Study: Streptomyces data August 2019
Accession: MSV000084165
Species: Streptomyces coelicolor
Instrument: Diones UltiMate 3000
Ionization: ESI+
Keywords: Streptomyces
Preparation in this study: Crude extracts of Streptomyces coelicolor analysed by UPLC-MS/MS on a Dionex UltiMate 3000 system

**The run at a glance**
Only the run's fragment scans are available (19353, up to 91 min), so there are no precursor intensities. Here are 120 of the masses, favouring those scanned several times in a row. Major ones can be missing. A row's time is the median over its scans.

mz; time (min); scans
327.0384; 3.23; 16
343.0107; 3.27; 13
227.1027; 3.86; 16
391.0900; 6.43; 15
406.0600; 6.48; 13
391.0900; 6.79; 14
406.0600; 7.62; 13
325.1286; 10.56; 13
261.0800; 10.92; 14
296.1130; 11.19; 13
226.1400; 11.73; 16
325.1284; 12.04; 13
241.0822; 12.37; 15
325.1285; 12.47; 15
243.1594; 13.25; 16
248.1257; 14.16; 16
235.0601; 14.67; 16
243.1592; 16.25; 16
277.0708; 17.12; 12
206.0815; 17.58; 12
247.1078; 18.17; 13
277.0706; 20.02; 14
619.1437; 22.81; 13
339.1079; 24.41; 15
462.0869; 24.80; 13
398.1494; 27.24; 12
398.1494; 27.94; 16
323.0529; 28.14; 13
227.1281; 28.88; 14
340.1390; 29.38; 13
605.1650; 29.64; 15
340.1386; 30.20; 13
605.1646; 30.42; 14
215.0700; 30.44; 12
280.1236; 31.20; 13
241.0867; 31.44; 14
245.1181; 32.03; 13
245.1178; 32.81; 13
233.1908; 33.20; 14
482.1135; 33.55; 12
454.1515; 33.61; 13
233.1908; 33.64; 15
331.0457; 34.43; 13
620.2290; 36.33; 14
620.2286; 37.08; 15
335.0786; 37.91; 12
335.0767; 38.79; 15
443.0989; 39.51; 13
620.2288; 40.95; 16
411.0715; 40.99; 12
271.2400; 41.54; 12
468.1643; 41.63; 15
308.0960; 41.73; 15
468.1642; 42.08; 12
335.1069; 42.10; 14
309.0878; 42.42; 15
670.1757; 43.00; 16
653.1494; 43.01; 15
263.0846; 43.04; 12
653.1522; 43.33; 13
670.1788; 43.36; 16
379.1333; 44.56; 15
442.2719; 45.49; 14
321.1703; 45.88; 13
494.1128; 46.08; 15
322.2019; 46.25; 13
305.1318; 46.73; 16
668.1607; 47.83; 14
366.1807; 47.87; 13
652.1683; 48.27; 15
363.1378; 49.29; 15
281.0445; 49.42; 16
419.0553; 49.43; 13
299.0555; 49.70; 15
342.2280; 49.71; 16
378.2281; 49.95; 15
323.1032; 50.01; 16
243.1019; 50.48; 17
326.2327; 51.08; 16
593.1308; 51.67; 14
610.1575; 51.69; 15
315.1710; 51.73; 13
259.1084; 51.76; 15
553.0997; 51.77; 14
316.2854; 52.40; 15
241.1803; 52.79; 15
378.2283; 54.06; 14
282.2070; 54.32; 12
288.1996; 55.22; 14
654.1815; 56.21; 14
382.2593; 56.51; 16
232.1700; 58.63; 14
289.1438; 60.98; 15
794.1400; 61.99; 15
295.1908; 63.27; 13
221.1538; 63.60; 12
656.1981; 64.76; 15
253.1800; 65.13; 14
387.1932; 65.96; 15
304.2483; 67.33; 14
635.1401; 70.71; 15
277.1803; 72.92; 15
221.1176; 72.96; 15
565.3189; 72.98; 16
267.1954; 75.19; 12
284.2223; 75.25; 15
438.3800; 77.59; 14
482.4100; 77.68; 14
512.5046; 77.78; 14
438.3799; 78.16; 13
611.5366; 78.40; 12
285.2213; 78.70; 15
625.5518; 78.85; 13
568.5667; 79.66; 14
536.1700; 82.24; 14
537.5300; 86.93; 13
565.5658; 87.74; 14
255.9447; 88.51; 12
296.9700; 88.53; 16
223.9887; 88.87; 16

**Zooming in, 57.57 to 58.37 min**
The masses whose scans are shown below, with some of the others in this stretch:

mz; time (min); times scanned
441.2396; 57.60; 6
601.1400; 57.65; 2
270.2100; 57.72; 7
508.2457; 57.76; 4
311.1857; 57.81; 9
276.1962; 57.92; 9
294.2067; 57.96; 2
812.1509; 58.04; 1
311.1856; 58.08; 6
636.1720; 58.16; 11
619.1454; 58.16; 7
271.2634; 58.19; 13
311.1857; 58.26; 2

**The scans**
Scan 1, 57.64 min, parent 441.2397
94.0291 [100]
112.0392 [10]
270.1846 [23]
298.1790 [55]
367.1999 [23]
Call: Small ions: 112.0392 C5H6NO2+, 94.0291 C5H4NO+. Formula candidates: C25H33N2O5+ 0.20.

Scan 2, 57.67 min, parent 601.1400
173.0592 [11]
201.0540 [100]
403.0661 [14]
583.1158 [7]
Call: Formula candidates: C25H29O17+ 0.84. If right, neutral C25H28O17, [M+H]+. If C25H29O17+: assigned ions: 403.0661 C19H15O10+, 201.0540 C12H9O3+, 173.0592 C11H9O2+.

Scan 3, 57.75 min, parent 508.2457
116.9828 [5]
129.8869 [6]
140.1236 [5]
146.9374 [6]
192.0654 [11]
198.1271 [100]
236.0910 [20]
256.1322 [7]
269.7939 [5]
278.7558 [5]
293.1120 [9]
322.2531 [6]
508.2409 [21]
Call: C28H34N3O6+; most likely C28H33N3O6 as [M+H]+. No structure assigned. Estimated probability 0.87.
Peak formulas, by exact mass: 192.0654 C10H10NO3+; 198.1271 C14H16N+; 236.0910 C12H14NO4+; 256.1322 C16H18NO2+; 293.1120 C14H17N2O5+; 508.2409 precursor

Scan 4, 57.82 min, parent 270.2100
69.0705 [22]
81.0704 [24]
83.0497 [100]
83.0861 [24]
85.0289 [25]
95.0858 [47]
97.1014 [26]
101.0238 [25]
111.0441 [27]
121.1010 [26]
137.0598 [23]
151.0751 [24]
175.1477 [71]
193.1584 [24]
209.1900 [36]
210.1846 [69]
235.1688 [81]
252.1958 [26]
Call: Small ions: 69.0705 C5H9+.

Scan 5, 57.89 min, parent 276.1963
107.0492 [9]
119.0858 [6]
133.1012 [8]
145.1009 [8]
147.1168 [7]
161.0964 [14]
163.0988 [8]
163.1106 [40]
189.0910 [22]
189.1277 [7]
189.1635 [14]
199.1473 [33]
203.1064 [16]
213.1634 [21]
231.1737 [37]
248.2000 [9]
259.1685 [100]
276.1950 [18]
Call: Best ion formula, uncertain: C17H26NO2+. Estimated probability 0.56.
Peak formulas, by exact mass: 107.0492 C7H7O+ (loss of C10H19NO); 119.0858 C9H11+ (loss of C8H15NO2); 133.1012 C10H13+ (loss of C7H13NO2); 145.1009 C11H13+ (loss of C6H13NO2); 147.1168 C11H15+ (loss of C6H11NO2); 161.0964 C11H13O+ (loss of C6H13NO); 163.1106 C11H15O+ (loss of C6H11NO); 189.0910 C12H13O2+ (loss of C5H13N); 189.1277 C13H17O+ (loss of C4H9NO); 189.1635 C14H21+ (loss of C3H5NO2); 199.1473 C15H19+ (loss of C2H7NO2); 203.1064 C13H15O2+ (loss of C4H11N); 213.1634 C16H21+ (loss of CH5NO2); 231.1737 C16H23O+ (loss of CH3NO); 248.2000 C16H26NO+ (loss of CO); 259.1685 C17H23O2+ (loss of NH3); 276.1950 precursor

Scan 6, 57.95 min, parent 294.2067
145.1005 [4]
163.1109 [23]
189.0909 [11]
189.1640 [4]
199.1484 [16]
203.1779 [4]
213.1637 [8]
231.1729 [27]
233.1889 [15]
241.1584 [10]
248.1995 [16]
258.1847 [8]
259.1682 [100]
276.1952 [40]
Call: The ion is C17H28NO3+. Estimated probability 0.99.
Peak formulas, by exact mass: 145.1005 C11H13+ (loss of C6H15NO3); 163.1109 C11H15O+ (loss of C6H13NO2); 189.1640 C14H21+ (loss of C3H7NO3); 199.1484 C15H19+; 213.1637 C16H21+; 231.1729 C16H23O+ (loss of CH5NO2); 233.1889 C16H25O+ (loss of CH3NO2); 241.1584 C17H21O+ (loss of 2 H2O + NH3); 248.1995 C16H26NO+ (loss of CH2O2); 258.1847 C17H24NO+ (loss of 2 H2O); 259.1682 C17H23O2+ (loss of H2O + NH3); 276.1952 C17H26NO2+ (loss of H2O)

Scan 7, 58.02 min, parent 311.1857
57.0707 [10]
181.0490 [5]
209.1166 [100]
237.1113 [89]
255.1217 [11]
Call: C17H27O5+; most likely C17H26O5 as [M+H]+. No structure assigned. Estimated probability 0.83.
Peak formulas, by exact mass: 57.0707 C4H9+; 181.0490 C9H9O4+ (loss of C8H18O); 209.1166 C12H17O3+ (loss of C5H10O2); 237.1113 C13H17O4+ (loss of C4H10O); 255.1217 C13H19O5+ (loss of C4H8)

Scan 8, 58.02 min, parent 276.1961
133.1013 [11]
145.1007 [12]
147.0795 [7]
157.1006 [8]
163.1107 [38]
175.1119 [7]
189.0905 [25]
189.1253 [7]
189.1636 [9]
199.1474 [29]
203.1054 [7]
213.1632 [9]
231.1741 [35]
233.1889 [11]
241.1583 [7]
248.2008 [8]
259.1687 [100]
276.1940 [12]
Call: Best ion formula, uncertain: C17H26NO2+. Estimated probability 0.56.
Peak formulas, by exact mass: 133.1013 C10H13+ (loss of C7H13NO2); 145.1007 C11H13+ (loss of C6H13NO2); 147.0795 C10H11O+ (loss of C7H15NO); 157.1006 C12H13+ (loss of C5H13NO2); 163.1107 C11H15O+ (loss of C6H11NO); 175.1119 C12H15O+ (loss of C5H11NO); 189.0905 C12H13O2+ (loss of C5H13N); 189.1636 C14H21+ (loss of C3H5NO2); 199.1474 C15H19+ (loss of C2H7NO2); 203.1054 C13H15O2+ (loss of C4H11N); 213.1632 C16H21+ (loss of CH5NO2); 231.1741 C16H23O+ (loss of CH3NO); 233.1889 C16H25O+ (loss of HNCO); 241.1583 C17H21O+ (loss of H2O + NH3); 248.2008 C16H26NO+ (loss of CO); 259.1687 C17H23O2+ (loss of NH3); 276.1940 precursor

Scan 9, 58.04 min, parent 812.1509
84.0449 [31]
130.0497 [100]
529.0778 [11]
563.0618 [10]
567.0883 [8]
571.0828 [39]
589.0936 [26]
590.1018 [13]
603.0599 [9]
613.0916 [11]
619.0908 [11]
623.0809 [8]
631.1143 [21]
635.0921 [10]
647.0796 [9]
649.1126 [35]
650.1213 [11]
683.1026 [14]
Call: Small ions: 130.0497 C5H8NO3+, 84.0449 C4H6NO+.

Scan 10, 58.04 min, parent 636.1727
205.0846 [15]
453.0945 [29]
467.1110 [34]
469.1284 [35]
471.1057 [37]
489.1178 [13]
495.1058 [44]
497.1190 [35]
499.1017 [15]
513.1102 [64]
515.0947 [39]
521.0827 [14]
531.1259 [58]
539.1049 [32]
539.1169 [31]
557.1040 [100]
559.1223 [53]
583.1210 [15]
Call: The ion is C32H30NO13+. Estimated probability 0.94.
Peak formulas, by exact mass: 205.0846 C12H13O3+; 453.0945 C27H17O7+ (loss of C5H13NO6); 467.1110 C28H19O7+ (loss of C4H11NO6); 469.1284 C28H21O7+ (loss of C4H9NO6); 471.1057 C27H19O8+ (loss of C5H11NO5); 489.1178 C27H21O9+ (loss of C5H9NO4); 495.1058 C29H19O8+; 499.1017 C28H19O9+ (loss of C4H11NO4); 515.0947 C28H19O10+ (loss of C4H11NO3); 531.1259 C29H23O10+ (loss of C3H7NO3); 539.1049 C26H21NO12+•; 539.1169 C27H23O12+ (loss of C5H7NO); 557.1040 C30H21O11+; 559.1223 C30H23O11+ (loss of C2H7NO2); 583.1210 C32H23O11+ (loss of 2 H2O + NH3)

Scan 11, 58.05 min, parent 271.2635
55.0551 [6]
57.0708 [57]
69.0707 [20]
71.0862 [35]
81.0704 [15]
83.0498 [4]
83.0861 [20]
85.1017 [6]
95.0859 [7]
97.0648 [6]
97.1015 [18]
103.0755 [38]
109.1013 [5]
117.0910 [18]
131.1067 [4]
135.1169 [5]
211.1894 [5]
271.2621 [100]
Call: C17H35O2+; most likely C17H34O2 as [M+H]+. No structure assigned. Estimated probability 0.97. Class: Fatty Acyls.
Structure candidates for C17H34O2 [M+H]+, most likely first: 0.37 Methyl hexadecanoate, CCCCCCCCCCCCCCCC(=O)OC; 0.63 none of these
Peak formulas, by exact mass: 57.0708 C4H9+; 69.0707 C5H9+; 71.0862 C5H11+; 81.0704 C6H9+; 83.0498 C5H7O+; 83.0861 C6H11+ (loss of C11H24O2); 85.1017 C6H13+ (loss of C11H22O2); 95.0859 C7H11+; 97.0648 C6H9O+; 97.1015 C7H13+ (loss of C10H22O2); 103.0755 C5H11O2+ (loss of C12H24); 109.1013 C8H13+; 117.0910 C6H13O2+ (loss of C11H22); 131.1067 C7H15O2+ (loss of C10H20); 135.1169 C10H15+; 271.2621 precursor

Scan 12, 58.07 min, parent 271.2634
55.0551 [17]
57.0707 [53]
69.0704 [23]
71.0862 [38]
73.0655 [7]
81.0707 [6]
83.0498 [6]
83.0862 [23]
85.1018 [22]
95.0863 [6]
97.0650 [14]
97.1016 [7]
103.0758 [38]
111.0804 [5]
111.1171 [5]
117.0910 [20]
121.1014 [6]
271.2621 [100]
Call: C17H35O2+; most likely C17H34O2 as [M+H]+. No structure assigned. Estimated probability 0.98. Class: Fatty Acyls.
Structure candidates for C17H34O2 [M+H]+, most likely first: 0.38 Methyl hexadecanoate, CCCCCCCCCCCCCCCC(=O)OC; 0.62 none of these
Peak formulas, by exact mass: 55.0551 C4H7+; 57.0707 C4H9+; 69.0704 C5H9+; 71.0862 C5H11+; 73.0655 C4H9O+ (loss of C13H26O); 81.0707 C6H9+; 83.0498 C5H7O+; 83.0862 C6H11+ (loss of C11H24O2); 85.1018 C6H13+ (loss of C11H22O2); 95.0863 C7H11+; 97.0650 C6H9O+; 97.1016 C7H13+ (loss of C10H22O2); 103.0758 C5H11O2+ (loss of C12H24); 111.0804 C7H11O+; 111.1171 C8H15+ (loss of C9H20O2); 117.0910 C6H13O2+ (loss of C11H22); 121.1014 C9H13+; 271.2621 precursor

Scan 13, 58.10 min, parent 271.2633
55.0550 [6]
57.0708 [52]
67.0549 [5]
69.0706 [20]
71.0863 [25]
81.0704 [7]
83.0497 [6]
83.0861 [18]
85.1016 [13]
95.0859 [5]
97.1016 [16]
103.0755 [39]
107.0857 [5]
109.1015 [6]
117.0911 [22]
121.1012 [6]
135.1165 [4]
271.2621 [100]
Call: C17H35O2+; most likely C17H34O2 as [M+H]+. No structure assigned. Estimated probability 0.97. Class: Fatty Acyls.
Structure candidates for C17H34O2 [M+H]+, most likely first: 0.37 Methyl hexadecanoate, CCCCCCCCCCCCCCCC(=O)OC; 0.63 none of these
Peak formulas, by exact mass: 55.0550 C4H7+; 57.0708 C4H9+; 67.0549 C5H7+; 69.0706 C5H9+; 71.0863 C5H11+; 81.0704 C6H9+; 83.0497 C5H7O+; 83.0861 C6H11+ (loss of C11H24O2); 85.1016 C6H13+ (loss of C11H22O2); 95.0859 C7H11+; 97.1016 C7H13+ (loss of C10H22O2); 103.0755 C5H11O2+ (loss of C12H24); 107.0857 C8H11+; 109.1015 C8H13+; 117.0911 C6H13O2+ (loss of C11H22); 121.1012 C9H13+; 135.1165 C10H15+; 271.2621 precursor

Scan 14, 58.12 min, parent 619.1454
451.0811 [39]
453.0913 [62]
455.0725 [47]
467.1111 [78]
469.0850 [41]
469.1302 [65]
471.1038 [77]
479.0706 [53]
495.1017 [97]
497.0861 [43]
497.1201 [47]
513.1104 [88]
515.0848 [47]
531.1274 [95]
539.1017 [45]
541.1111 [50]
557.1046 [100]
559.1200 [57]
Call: The ion is C32H27O13+. Another ion of the same compound would help confirm this. Estimated probability 0.92.
Peak formulas, by exact mass: 451.0811 C27H15O7+ (loss of C5H12O6); 467.1111 C28H19O7+ (loss of C4H8O6); 497.0861 C28H17O9+ (loss of C4H10O4); 497.1201 C29H21O8+ (loss of C3H6O5); 531.1274 C29H23O10+ (loss of C3H4O3); 541.1111 C30H21O10+ (loss of C2H6O3); 557.1046 C30H21O11+ (loss of C2H6O2); 559.1200 C30H23O11+ (loss of C2H4O2)

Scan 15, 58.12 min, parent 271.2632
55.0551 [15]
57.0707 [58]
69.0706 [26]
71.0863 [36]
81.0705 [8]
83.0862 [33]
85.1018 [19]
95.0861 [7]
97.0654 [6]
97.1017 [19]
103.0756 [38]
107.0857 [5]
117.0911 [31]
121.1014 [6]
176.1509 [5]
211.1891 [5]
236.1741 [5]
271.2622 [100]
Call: C17H35O2+; most likely C17H34O2 as [M+H]+. No structure assigned. Estimated probability 0.96. Class: Fatty Acyls.
Structure candidates for C17H34O2 [M+H]+, most likely first: 0.37 Methyl hexadecanoate, CCCCCCCCCCCCCCCC(=O)OC; 0.63 none of these
Peak formulas, by exact mass: 55.0551 C4H7+; 57.0707 C4H9+; 69.0706 C5H9+; 71.0863 C5H11+; 81.0705 C6H9+; 83.0862 C6H11+ (loss of C11H24O2); 85.1018 C6H13+ (loss of C11H22O2); 95.0861 C7H11+; 97.0654 C6H9O+; 97.1017 C7H13+ (loss of C10H22O2); 103.0756 C5H11O2+ (loss of C12H24); 107.0857 C8H11+; 117.0911 C6H13O2+ (loss of C11H22); 121.1014 C9H13+; 271.2622 precursor

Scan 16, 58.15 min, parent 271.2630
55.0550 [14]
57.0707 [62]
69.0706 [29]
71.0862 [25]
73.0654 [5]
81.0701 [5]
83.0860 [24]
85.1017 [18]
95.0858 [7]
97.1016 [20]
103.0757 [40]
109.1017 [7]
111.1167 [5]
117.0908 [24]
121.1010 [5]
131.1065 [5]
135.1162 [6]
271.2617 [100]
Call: C17H35O2+; most likely C17H34O2 as [M+H]+. No structure assigned. Estimated probability 0.98. Class: Fatty Acyls.
Structure candidates for C17H34O2 [M+H]+, most likely first: 0.38 Methyl hexadecanoate, CCCCCCCCCCCCCCCC(=O)OC; 0.62 none of these
Peak formulas, by exact mass: 55.0550 C4H7+; 57.0707 C4H9+; 69.0706 C5H9+; 71.0862 C5H11+; 73.0654 C4H9O+ (loss of C13H26O); 81.0701 C6H9+; 83.0860 C6H11+ (loss of C11H24O2); 85.1017 C6H13+ (loss of C11H22O2); 95.0858 C7H11+; 97.1016 C7H13+ (loss of C10H22O2); 103.0757 C5H11O2+ (loss of C12H24); 109.1017 C8H13+; 111.1167 C8H15+ (loss of C9H20O2); 117.0908 C6H13O2+ (loss of C11H22); 121.1010 C9H13+; 131.1065 C7H15O2+ (loss of C10H20); 135.1162 C10H15+; 271.2617 precursor

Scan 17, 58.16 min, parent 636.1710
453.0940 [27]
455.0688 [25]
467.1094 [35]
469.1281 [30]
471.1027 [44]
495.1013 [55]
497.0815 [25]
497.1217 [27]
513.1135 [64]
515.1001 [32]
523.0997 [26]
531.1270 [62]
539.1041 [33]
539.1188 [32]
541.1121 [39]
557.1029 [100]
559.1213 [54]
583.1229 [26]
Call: The ion is C32H30NO13+. Estimated probability 0.94.
Peak formulas, by exact mass: 453.0940 C27H17O7+ (loss of C5H13NO6); 455.0688 C18H17NO13+•; 467.1094 C28H19O7+ (loss of C4H11NO6); 469.1281 C28H21O7+ (loss of C4H9NO6); 471.1027 C19H21NO13+•; 495.1013 C21H21NO13+•; 497.1217 C29H21O8+ (loss of C3H9NO5); 515.1001 C31H17NO7+•; 523.0997 C30H19O9+; 531.1270 C29H23O10+ (loss of C3H7NO3); 539.1041 C26H21NO12+•; 539.1188 C27H23O12+ (loss of C5H7NO); 541.1121 C30H21O10+; 559.1213 C30H23O11+ (loss of C2H7NO2); 583.1229 C32H23O11+ (loss of 2 H2O + NH3)

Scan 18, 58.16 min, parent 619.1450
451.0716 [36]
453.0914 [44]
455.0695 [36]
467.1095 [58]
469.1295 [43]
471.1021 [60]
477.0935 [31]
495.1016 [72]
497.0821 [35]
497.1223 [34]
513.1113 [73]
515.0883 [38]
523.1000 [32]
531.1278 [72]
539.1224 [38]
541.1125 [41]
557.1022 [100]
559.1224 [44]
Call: The ion is C32H27O13+. Another ion of the same compound would help confirm this. Estimated probability 0.92.
Peak formulas, by exact mass: 467.1095 C28H19O7+ (loss of C4H8O6); 469.1295 C28H21O7+ (loss of C4H6O6); 477.0935 C29H17O7+; 497.1223 C29H21O8+ (loss of C3H6O5); 523.1000 C30H19O9+; 531.1278 C29H23O10+ (loss of C3H4O3); 541.1125 C30H21O10+ (loss of C2H6O3); 559.1224 C30H23O11+ (loss of C2H4O2)

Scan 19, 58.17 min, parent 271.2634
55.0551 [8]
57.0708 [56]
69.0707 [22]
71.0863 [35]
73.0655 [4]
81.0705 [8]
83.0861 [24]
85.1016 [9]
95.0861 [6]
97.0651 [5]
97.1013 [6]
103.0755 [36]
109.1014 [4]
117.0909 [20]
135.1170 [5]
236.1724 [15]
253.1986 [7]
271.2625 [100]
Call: C17H35O2+; most likely C17H34O2 as [M+H]+. No structure assigned. Estimated probability 0.96. Class: Fatty Acyls.
Structure candidates for C17H34O2 [M+H]+, most likely first: 0.37 Methyl hexadecanoate, CCCCCCCCCCCCCCCC(=O)OC; 0.63 none of these
Peak formulas, by exact mass: 55.0551 C4H7+; 57.0708 C4H9+; 69.0707 C5H9+; 71.0863 C5H11+; 73.0655 C4H9O+ (loss of C13H26O); 81.0705 C6H9+; 83.0861 C6H11+ (loss of C11H24O2); 85.1016 C6H13+ (loss of C11H22O2); 95.0861 C7H11+; 97.0651 C6H9O+; 97.1013 C7H13+ (loss of C10H22O2); 103.0755 C5H11O2+ (loss of C12H24); 109.1014 C8H13+; 117.0909 C6H13O2+ (loss of C11H22); 135.1170 C10H15+; 271.2625 precursor

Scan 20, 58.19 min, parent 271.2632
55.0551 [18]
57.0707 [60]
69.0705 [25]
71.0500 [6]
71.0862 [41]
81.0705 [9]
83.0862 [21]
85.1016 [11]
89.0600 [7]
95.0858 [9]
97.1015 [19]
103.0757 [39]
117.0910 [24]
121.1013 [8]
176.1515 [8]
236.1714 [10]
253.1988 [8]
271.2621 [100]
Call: C17H35O2+; most likely C17H34O2 as [M+H]+. No structure assigned. Estimated probability 0.95. Class: Fatty Acyls.
Structure candidates for C17H34O2 [M+H]+, most likely first: 0.37 Methyl hexadecanoate, CCCCCCCCCCCCCCCC(=O)OC; 0.63 none of these
Peak formulas, by exact mass: 55.0551 C4H7+; 57.0707 C4H9+; 69.0705 C5H9+; 71.0862 C5H11+; 81.0705 C6H9+; 83.0862 C6H11+ (loss of C11H24O2); 85.1016 C6H13+ (loss of C11H22O2); 95.0858 C7H11+; 97.1015 C7H13+ (loss of C10H22O2); 103.0757 C5H11O2+ (loss of C12H24); 117.0910 C6H13O2+ (loss of C11H22); 121.1013 C9H13+; 271.2621 precursor

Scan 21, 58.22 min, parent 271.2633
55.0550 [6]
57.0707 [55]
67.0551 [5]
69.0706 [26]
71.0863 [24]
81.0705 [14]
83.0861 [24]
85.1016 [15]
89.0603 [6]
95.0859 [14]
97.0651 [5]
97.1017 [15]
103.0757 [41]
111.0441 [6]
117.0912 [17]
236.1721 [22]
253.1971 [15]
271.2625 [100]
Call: C17H35O2+; most likely C17H34O2 as [M+H]+. No structure assigned. Estimated probability 0.95. Class: Fatty Acyls.
Structure candidates for C17H34O2 [M+H]+, most likely first: 0.37 Methyl hexadecanoate, CCCCCCCCCCCCCCCC(=O)OC; 0.63 none of these
Peak formulas, by exact mass: 55.0550 C4H7+; 57.0707 C4H9+; 67.0551 C5H7+; 69.0706 C5H9+; 71.0863 C5H11+; 81.0705 C6H9+; 83.0861 C6H11+ (loss of C11H24O2); 85.1016 C6H13+ (loss of C11H22O2); 95.0859 C7H11+; 97.0651 C6H9O+; 97.1017 C7H13+ (loss of C10H22O2); 103.0757 C5H11O2+ (loss of C12H24); 117.0912 C6H13O2+ (loss of C11H22); 271.2625 precursor

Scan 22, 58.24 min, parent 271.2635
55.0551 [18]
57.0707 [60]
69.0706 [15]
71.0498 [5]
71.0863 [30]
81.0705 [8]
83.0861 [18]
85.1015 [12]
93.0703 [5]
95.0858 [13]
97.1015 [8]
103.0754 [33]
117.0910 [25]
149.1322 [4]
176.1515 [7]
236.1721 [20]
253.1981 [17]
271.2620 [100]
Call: C17H35O2+; most likely C17H34O2 as [M+H]+. No structure assigned. Estimated probability 0.95.
Structure candidates for C17H34O2 [M+H]+, most likely first: 0.37 Methyl hexadecanoate, CCCCCCCCCCCCCCCC(=O)OC; 0.63 none of these
Peak formulas, by exact mass: 55.0551 C4H7+; 57.0707 C4H9+; 69.0706 C5H9+; 71.0498 C4H7O+; 71.0863 C5H11+; 81.0705 C6H9+; 83.0861 C6H11+ (loss of C11H24O2); 85.1015 C6H13+ (loss of C11H22O2); 93.0703 C7H9+; 95.0858 C7H11+; 97.1015 C7H13+ (loss of C10H22O2); 103.0754 C5H11O2+ (loss of C12H24); 117.0910 C6H13O2+ (loss of C11H22); 149.1322 C11H17+; 271.2620 precursor

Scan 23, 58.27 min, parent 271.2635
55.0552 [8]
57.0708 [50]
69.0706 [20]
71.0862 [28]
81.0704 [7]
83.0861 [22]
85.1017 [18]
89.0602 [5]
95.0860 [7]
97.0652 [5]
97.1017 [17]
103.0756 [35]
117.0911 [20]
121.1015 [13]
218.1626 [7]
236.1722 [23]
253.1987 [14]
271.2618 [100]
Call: C17H35O2+; most likely C17H34O2 as [M+H]+. No structure assigned. Estimated probability 0.95.
Structure candidates for C17H34O2 [M+H]+, most likely first: 0.37 Methyl hexadecanoate, CCCCCCCCCCCCCCCC(=O)OC; 0.63 none of these
Peak formulas, by exact mass: 57.0708 C4H9+; 69.0706 C5H9+; 71.0862 C5H11+; 81.0704 C6H9+; 83.0861 C6H11+ (loss of C11H24O2); 85.1017 C6H13+ (loss of C11H22O2); 95.0860 C7H11+; 97.0652 C6H9O+; 97.1017 C7H13+ (loss of C10H22O2); 103.0756 C5H11O2+ (loss of C12H24); 117.0911 C6H13O2+ (loss of C11H22); 121.1015 C9H13+; 271.2618 precursor

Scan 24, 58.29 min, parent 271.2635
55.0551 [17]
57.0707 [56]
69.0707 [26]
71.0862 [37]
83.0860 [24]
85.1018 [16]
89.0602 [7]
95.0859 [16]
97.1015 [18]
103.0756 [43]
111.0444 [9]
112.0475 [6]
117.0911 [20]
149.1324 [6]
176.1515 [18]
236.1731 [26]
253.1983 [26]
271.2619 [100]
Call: C17H35O2+; most likely C17H34O2 as [M+H]+. No structure assigned. Estimated probability 0.93. Class: Fatty Acyls.
Structure candidates for C17H34O2 [M+H]+, most likely first: 0.36 Methyl hexadecanoate, CCCCCCCCCCCCCCCC(=O)OC; 0.64 none of these
Peak formulas, by exact mass: 55.0551 C4H7+; 57.0707 C4H9+; 69.0707 C5H9+; 71.0862 C5H11+; 83.0860 C6H11+ (loss of C11H24O2); 85.1018 C6H13+ (loss of C11H22O2); 95.0859 C7H11+; 97.1015 C7H13+ (loss of C10H22O2); 103.0756 C5H11O2+ (loss of C12H24); 117.0911 C6H13O2+ (loss of C11H22); 149.1324 C11H17+; 271.2619 precursor

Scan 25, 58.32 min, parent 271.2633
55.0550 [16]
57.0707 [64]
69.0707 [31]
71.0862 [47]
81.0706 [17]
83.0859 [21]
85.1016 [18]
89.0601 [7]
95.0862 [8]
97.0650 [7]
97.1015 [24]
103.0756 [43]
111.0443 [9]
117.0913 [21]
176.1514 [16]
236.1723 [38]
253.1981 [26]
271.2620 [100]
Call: C17H35O2+; most likely C17H34O2 as [M+H]+. No structure assigned. Estimated probability 0.94.
Structure candidates for C17H34O2 [M+H]+, most likely first: 0.36 Methyl hexadecanoate, CCCCCCCCCCCCCCCC(=O)OC; 0.64 none of these
Peak formulas, by exact mass: 55.0550 C4H7+; 57.0707 C4H9+; 69.0707 C5H9+; 71.0862 C5H11+; 81.0706 C6H9+; 83.0859 C6H11+ (loss of C11H24O2); 85.1016 C6H13+ (loss of C11H22O2); 95.0862 C7H11+; 97.0650 C6H9O+; 97.1015 C7H13+ (loss of C10H22O2); 103.0756 C5H11O2+ (loss of C12H24); 117.0913 C6H13O2+ (loss of C11H22); 271.2620 precursor

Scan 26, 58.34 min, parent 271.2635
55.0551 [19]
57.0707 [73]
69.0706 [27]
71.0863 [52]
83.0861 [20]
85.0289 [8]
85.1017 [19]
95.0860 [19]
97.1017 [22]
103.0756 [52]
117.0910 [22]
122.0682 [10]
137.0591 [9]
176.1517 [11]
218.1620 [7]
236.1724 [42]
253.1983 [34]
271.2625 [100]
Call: C17H35O2+; most likely C17H34O2 as [M+H]+. No structure assigned. Estimated probability 0.94. Class: Fatty Acyls.
Structure candidates for C17H34O2 [M+H]+, most likely first: 0.36 Methyl hexadecanoate, CCCCCCCCCCCCCCCC(=O)OC; 0.64 none of these
Peak formulas, by exact mass: 55.0551 C4H7+; 57.0707 C4H9+; 69.0706 C5H9+; 71.0863 C5H11+; 83.0861 C6H11+ (loss of C11H24O2); 85.1017 C6H13+ (loss of C11H22O2); 95.0860 C7H11+; 97.1017 C7H13+ (loss of C10H22O2); 103.0756 C5H11O2+ (loss of C12H24); 117.0910 C6H13O2+ (loss of C11H22); 271.2625 precursor

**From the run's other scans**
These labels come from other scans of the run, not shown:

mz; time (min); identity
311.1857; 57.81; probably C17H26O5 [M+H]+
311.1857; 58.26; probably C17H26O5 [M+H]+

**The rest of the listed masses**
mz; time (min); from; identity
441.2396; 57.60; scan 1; unknown
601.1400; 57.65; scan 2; unknown
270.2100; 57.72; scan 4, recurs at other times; unknown (perhaps background, or a peak's tail)
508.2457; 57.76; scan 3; probably C28H33N3O6 [M+H]+
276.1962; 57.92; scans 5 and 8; tentatively C17H26NO2+
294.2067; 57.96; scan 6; C17H28NO3+
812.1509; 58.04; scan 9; unknown
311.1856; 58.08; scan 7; probably C17H26O5 [M+H]+
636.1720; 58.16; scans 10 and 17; C32H30NO13+
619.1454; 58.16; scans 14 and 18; probably C32H27O13+
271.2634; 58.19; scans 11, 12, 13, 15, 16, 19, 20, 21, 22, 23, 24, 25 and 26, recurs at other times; probably C17H34O2 [M+H]+ (perhaps background, or a peak's tail)